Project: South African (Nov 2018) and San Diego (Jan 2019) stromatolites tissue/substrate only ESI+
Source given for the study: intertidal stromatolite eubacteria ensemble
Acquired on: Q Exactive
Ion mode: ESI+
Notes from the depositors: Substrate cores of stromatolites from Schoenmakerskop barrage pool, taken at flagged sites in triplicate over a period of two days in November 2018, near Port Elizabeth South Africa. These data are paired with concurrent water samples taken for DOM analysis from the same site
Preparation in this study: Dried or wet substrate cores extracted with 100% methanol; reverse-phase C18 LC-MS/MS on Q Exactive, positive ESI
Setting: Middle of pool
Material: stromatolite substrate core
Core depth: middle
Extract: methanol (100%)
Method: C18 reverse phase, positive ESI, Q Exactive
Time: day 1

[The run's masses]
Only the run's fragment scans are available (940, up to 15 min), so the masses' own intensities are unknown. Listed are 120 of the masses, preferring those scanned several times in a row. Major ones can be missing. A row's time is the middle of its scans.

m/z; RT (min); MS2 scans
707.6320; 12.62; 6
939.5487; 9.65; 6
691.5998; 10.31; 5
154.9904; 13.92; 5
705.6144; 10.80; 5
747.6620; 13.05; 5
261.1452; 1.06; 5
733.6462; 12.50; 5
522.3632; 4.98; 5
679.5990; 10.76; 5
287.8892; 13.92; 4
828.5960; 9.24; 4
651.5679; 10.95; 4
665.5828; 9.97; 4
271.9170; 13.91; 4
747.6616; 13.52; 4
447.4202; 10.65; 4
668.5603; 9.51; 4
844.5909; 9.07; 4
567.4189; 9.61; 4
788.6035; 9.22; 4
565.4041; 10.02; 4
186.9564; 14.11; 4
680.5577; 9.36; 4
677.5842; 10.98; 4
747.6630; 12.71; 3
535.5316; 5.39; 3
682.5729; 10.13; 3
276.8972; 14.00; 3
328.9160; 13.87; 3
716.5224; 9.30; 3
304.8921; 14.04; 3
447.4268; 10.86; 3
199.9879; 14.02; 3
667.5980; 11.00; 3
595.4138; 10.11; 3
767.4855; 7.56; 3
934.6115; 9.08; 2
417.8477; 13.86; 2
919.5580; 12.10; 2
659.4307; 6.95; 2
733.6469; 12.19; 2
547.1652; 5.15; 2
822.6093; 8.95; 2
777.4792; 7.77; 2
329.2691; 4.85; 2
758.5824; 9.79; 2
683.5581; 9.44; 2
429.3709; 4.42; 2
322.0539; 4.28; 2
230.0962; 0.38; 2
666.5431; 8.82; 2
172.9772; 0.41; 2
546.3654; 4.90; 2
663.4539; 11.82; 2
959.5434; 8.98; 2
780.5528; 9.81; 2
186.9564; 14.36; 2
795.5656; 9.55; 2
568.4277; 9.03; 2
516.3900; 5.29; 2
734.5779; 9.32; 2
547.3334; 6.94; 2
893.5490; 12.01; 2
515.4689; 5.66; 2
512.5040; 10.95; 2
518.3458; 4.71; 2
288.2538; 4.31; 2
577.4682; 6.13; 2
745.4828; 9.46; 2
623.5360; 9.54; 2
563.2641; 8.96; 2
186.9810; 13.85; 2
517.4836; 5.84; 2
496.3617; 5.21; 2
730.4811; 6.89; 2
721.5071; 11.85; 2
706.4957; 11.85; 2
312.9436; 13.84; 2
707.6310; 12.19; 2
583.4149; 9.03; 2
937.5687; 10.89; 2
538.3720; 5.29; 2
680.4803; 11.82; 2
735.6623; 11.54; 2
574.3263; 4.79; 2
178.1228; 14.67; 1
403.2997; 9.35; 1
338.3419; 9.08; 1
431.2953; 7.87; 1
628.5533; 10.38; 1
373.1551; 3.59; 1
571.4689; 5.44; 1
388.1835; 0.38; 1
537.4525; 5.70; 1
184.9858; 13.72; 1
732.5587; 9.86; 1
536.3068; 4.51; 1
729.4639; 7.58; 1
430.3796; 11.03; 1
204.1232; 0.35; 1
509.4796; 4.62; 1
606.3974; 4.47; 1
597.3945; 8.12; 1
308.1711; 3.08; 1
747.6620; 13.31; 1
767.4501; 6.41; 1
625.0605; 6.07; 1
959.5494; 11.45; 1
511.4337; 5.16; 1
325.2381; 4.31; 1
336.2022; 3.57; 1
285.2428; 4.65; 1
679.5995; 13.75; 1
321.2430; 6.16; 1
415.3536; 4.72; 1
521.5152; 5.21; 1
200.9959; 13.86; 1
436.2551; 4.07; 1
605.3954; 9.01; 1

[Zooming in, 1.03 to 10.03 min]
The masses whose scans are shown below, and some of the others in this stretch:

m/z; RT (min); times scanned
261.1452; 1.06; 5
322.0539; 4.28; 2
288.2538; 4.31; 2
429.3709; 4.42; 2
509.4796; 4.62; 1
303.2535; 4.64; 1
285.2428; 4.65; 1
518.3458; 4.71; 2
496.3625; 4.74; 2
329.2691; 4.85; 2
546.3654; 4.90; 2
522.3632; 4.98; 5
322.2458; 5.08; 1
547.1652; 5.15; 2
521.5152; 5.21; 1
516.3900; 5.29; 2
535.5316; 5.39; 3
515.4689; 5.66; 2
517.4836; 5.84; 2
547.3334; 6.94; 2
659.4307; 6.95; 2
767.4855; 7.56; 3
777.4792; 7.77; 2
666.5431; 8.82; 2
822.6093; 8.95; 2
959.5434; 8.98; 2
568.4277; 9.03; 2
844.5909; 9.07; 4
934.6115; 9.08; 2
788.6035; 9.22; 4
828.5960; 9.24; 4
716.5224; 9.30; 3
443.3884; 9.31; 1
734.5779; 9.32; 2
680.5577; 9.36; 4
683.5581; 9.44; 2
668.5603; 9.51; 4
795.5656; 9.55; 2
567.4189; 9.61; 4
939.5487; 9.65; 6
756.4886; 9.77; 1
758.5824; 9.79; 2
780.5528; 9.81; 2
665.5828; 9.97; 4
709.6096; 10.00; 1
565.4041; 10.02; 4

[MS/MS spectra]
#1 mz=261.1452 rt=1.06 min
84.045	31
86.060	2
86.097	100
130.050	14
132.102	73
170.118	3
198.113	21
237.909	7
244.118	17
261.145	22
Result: Putatively gamma-Glutamylleucine (C11H20N2O5, [M+H]+): CC(C)CC(NC(=O)CCC(N)C(=O)O)C(=O)O Stereochemistry is not determined. Belongs to Organic acids and derivatives > Carboxylic acids and derivatives.

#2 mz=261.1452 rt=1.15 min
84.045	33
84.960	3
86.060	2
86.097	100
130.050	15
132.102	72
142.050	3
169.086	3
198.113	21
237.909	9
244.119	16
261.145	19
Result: Putatively gamma-Glutamylleucine (C11H20N2O5, [M+H]+): C(CC(N)C(=O)O)C(=O)NC(CC(C)C)C(=O)O Stereochemistry is not determined. Compound class: Organic acids and derivatives / Carboxylic acids and derivatives.

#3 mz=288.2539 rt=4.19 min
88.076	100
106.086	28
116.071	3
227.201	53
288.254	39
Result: Lauryl diethanolamide, C16H33NO3, [M+H]+, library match (level 2). SMILES CCCCCCCCCCCC(=O)N(CCO)CCO The spectrum does not place double bonds or branches. Belongs to Lipids and lipid-like molecules > Fatty Acyls.

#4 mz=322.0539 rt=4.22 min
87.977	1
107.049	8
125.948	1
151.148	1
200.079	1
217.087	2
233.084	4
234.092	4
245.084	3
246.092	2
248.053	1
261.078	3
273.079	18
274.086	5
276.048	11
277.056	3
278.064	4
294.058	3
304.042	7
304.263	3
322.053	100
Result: The ion is C18H12NO3S+. Confidence 0.99.

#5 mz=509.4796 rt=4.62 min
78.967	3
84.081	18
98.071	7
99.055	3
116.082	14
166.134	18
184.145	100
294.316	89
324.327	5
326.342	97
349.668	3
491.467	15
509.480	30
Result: Low-mass fragments fit 166.134 C9H16N3+, 116.082 C4H10N3O+, 98.071 C4H8N3+, 84.081 C5H10N+. Possible markers: 84.081 (lysine or pipecolate immonium). Ranked ion formulas (unconfirmed): C30H61N4O2+, score 0.84. Top candidate: [M+H]+ of C30H60N4O2.

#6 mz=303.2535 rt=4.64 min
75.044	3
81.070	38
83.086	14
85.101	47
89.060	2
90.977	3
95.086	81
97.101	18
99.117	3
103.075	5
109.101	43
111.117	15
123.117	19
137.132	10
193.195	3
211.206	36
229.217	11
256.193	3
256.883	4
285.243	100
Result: [M+H]+ of C17H34O4. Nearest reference: MG 14:0; the fit is partial. Branching and the place of the chain on the backbone are not determined. Class: monoacylglycerol.

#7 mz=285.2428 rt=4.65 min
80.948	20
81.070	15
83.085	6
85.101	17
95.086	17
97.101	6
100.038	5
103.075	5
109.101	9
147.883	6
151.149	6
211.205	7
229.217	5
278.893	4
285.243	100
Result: Elutes with scan 6, and together they fit one molecule, C17H34O4, as [M+H]+ there and [M+H-H2O]+ here. The ion is then C17H33O3+.

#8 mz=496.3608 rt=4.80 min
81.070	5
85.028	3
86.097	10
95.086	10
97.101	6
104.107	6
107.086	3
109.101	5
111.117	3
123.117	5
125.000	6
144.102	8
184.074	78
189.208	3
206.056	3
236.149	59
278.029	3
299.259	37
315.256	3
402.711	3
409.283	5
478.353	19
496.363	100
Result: Level 3: LDGTS 18:3 | C28H49NO6 | [M+H]+.

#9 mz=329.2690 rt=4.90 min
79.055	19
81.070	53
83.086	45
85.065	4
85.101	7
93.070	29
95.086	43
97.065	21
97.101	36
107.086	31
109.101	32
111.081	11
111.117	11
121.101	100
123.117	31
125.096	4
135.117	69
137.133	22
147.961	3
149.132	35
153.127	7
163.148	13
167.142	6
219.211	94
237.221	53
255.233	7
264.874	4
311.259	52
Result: The ion is C19H37O4+. Confidence 1.00. Likely class: Glycerolipids.

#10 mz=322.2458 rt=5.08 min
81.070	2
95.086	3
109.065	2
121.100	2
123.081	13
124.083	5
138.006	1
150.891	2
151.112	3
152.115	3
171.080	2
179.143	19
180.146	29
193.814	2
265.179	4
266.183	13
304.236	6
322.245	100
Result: Losses from the precursor: H2O to 304.236, C4H8 to 266.183. Best ion formula, uncertain: C20H33O3+. The selected precursor is its M+1 isotope peak.

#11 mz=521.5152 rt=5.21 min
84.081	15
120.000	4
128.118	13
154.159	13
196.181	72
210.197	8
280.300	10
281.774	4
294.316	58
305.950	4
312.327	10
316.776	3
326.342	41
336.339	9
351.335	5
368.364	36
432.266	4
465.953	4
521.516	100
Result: Low-mass fragments fit 154.159 C10H20N+, 128.118 C6H14N3+, 84.081 C5H10N+. Possible markers: 84.081 (lysine or pipecolate immonium). Ranked ion formulas (unconfirmed): C32H65N4O+, score 0.31.

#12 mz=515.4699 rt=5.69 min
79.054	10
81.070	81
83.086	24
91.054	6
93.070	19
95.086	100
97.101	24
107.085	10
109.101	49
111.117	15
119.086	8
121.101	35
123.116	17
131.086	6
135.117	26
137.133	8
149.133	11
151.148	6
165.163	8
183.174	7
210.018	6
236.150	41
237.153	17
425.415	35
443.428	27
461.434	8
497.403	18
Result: C31H63O5+; most likely C31H62O5 as [M+H]+. No structure assigned. Confidence 0.96.
Structure candidates for C31H62O5 [M+H]+, most likely first:
  2-[2,2,3,3-tetrakis(2-hydroxyethyl)cyclohenicosyl]ethanol, OCCC1CCCCCCCCCCCCCCCCCCC(CCO)(CCO)C1(CCO)CCO (0.13)
  [2,2,3,3-tetrakis(hydroxymethyl)cyclohexacosyl]methanol, OCC1CCCCCCCCCCCCCCCCCCCCCCCC(CO)(CO)C1(CO)CO (0.06)
  not listed (0.81)

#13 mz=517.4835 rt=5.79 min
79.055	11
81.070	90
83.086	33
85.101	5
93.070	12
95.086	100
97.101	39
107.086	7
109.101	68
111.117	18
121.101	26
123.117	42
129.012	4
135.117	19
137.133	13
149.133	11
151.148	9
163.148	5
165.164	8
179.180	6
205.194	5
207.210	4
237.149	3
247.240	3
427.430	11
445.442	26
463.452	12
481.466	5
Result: C31H65O5+; most likely C31H64O5 as [M+H]+. No structure assigned. Confidence 0.97. Likely class: Fatty Acyls.

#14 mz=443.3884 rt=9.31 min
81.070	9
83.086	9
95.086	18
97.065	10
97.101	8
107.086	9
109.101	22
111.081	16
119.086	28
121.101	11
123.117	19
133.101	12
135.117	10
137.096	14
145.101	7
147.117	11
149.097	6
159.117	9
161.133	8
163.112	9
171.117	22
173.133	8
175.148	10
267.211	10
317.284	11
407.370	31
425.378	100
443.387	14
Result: Losses from the precursor: H2O to 425.378. C30H51O2+; most likely C30H50O2 as [M+H]+. No structure assigned. Confidence 0.74. Likely class: Steroids and steroid derivatives.

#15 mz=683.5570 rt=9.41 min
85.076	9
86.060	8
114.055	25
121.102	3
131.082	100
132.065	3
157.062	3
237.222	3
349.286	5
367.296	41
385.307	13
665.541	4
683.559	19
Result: Low-mass fragments fit 131.082 C5H11N2O2+, 114.055 C5H8NO2+, 86.060 C4H8NO+, 85.076 C4H9N2+. Ranked ion formulas (unconfirmed): C39H75N2O7+, score 0.77.

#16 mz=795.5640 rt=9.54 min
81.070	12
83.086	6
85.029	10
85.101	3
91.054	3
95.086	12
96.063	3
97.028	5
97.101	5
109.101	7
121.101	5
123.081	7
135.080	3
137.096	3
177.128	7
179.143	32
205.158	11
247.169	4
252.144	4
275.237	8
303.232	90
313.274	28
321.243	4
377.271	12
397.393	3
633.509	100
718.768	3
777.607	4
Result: Losses from the precursor: C6H10O5 to 633.509. Low-mass fragments fit 123.081 C8H11O+, 109.101 C8H13+, 95.086 C7H11+, 85.029 C4H5O2+, 81.070 C6H9+.

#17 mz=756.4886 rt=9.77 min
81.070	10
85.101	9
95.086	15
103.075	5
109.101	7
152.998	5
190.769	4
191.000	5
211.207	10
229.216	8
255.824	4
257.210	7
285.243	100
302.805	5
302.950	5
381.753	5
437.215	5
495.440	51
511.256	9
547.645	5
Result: Probably SQDG 28:0, C37H70O12S, as [M+NH4]+. Confidence 0.87.

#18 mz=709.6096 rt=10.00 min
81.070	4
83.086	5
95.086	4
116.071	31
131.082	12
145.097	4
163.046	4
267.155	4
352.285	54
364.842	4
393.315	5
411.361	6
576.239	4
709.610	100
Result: Low-mass fragments fit 131.082 C5H11N2O2+, 116.071 C5H10NO2+, 95.086 C7H11+, 83.086 C6H11+, 81.070 C6H9+. Ranked ion formulas (unconfirmed): C42H81N2O6+, score 0.47.

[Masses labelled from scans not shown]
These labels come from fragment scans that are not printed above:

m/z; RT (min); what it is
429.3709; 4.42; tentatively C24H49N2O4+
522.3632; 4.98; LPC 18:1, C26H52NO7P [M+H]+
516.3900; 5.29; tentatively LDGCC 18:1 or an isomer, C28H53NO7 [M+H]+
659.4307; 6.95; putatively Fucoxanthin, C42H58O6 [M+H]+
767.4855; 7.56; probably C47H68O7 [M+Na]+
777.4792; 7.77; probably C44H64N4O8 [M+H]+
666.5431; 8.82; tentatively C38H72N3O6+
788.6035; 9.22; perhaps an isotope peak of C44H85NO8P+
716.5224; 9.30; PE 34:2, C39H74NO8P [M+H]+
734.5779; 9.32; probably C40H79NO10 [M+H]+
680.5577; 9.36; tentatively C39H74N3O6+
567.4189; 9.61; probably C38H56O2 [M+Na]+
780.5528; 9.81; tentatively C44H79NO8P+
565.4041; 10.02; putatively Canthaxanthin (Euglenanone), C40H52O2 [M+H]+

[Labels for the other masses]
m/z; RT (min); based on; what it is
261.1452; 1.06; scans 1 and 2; putatively gamma-Glutamylleucine or an isomer, C11H20N2O5 [M+H]+
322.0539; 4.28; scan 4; C18H12NO3S+
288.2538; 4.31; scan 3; putatively Lauryl diethanolamide or an isomer, C16H33NO3 [M+H]+, usually a lab contaminant
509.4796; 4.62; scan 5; unlabelled
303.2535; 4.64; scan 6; tentatively MG 14:0 or an isomer, C17H34O4 [M+H]+
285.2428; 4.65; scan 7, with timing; probably [M+H-H2O]+ of the molecule that gives 303.2535 (tentatively MG 14:0 or an isomer)
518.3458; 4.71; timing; probably [M+Na]+ of the molecule that gives 496.3625 (LDGTS 18:3)
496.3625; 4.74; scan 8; LDGTS 18:3, C28H49NO6 [M+H]+
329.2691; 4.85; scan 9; C19H37O4+
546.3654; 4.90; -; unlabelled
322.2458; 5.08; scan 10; perhaps an isotope peak of C20H33O3+
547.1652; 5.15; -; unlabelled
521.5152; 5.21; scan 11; unlabelled
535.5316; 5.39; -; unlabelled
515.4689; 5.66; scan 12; probably C31H62O5 [M+H]+
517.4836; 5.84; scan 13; probably C31H64O5 [M+H]+
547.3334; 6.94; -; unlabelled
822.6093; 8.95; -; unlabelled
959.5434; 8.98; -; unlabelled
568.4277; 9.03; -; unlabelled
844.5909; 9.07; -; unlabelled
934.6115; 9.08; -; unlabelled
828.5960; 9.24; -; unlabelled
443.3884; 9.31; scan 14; probably C30H50O2 [M+H]+
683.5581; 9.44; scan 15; unlabelled
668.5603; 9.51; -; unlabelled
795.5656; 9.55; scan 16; unlabelled
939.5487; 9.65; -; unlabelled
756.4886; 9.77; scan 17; likely SQDG 28:0, C37H70O12S [M+NH4]+
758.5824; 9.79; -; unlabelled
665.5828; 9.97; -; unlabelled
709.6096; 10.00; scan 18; unlabelled

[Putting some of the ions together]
- At 4.64 min, 2 masses probably come from one molecule, tentatively MG 14:0 or an isomer (C17H34O4): 303.2535 [M+H]+ and 285.2428 [M+H-H2O]+.
- At 4.74 min, 2 masses probably come from one molecule, LDGTS 18:3 (C28H49NO6): 496.3625 [M+H]+ and 518.3458 [M+Na]+.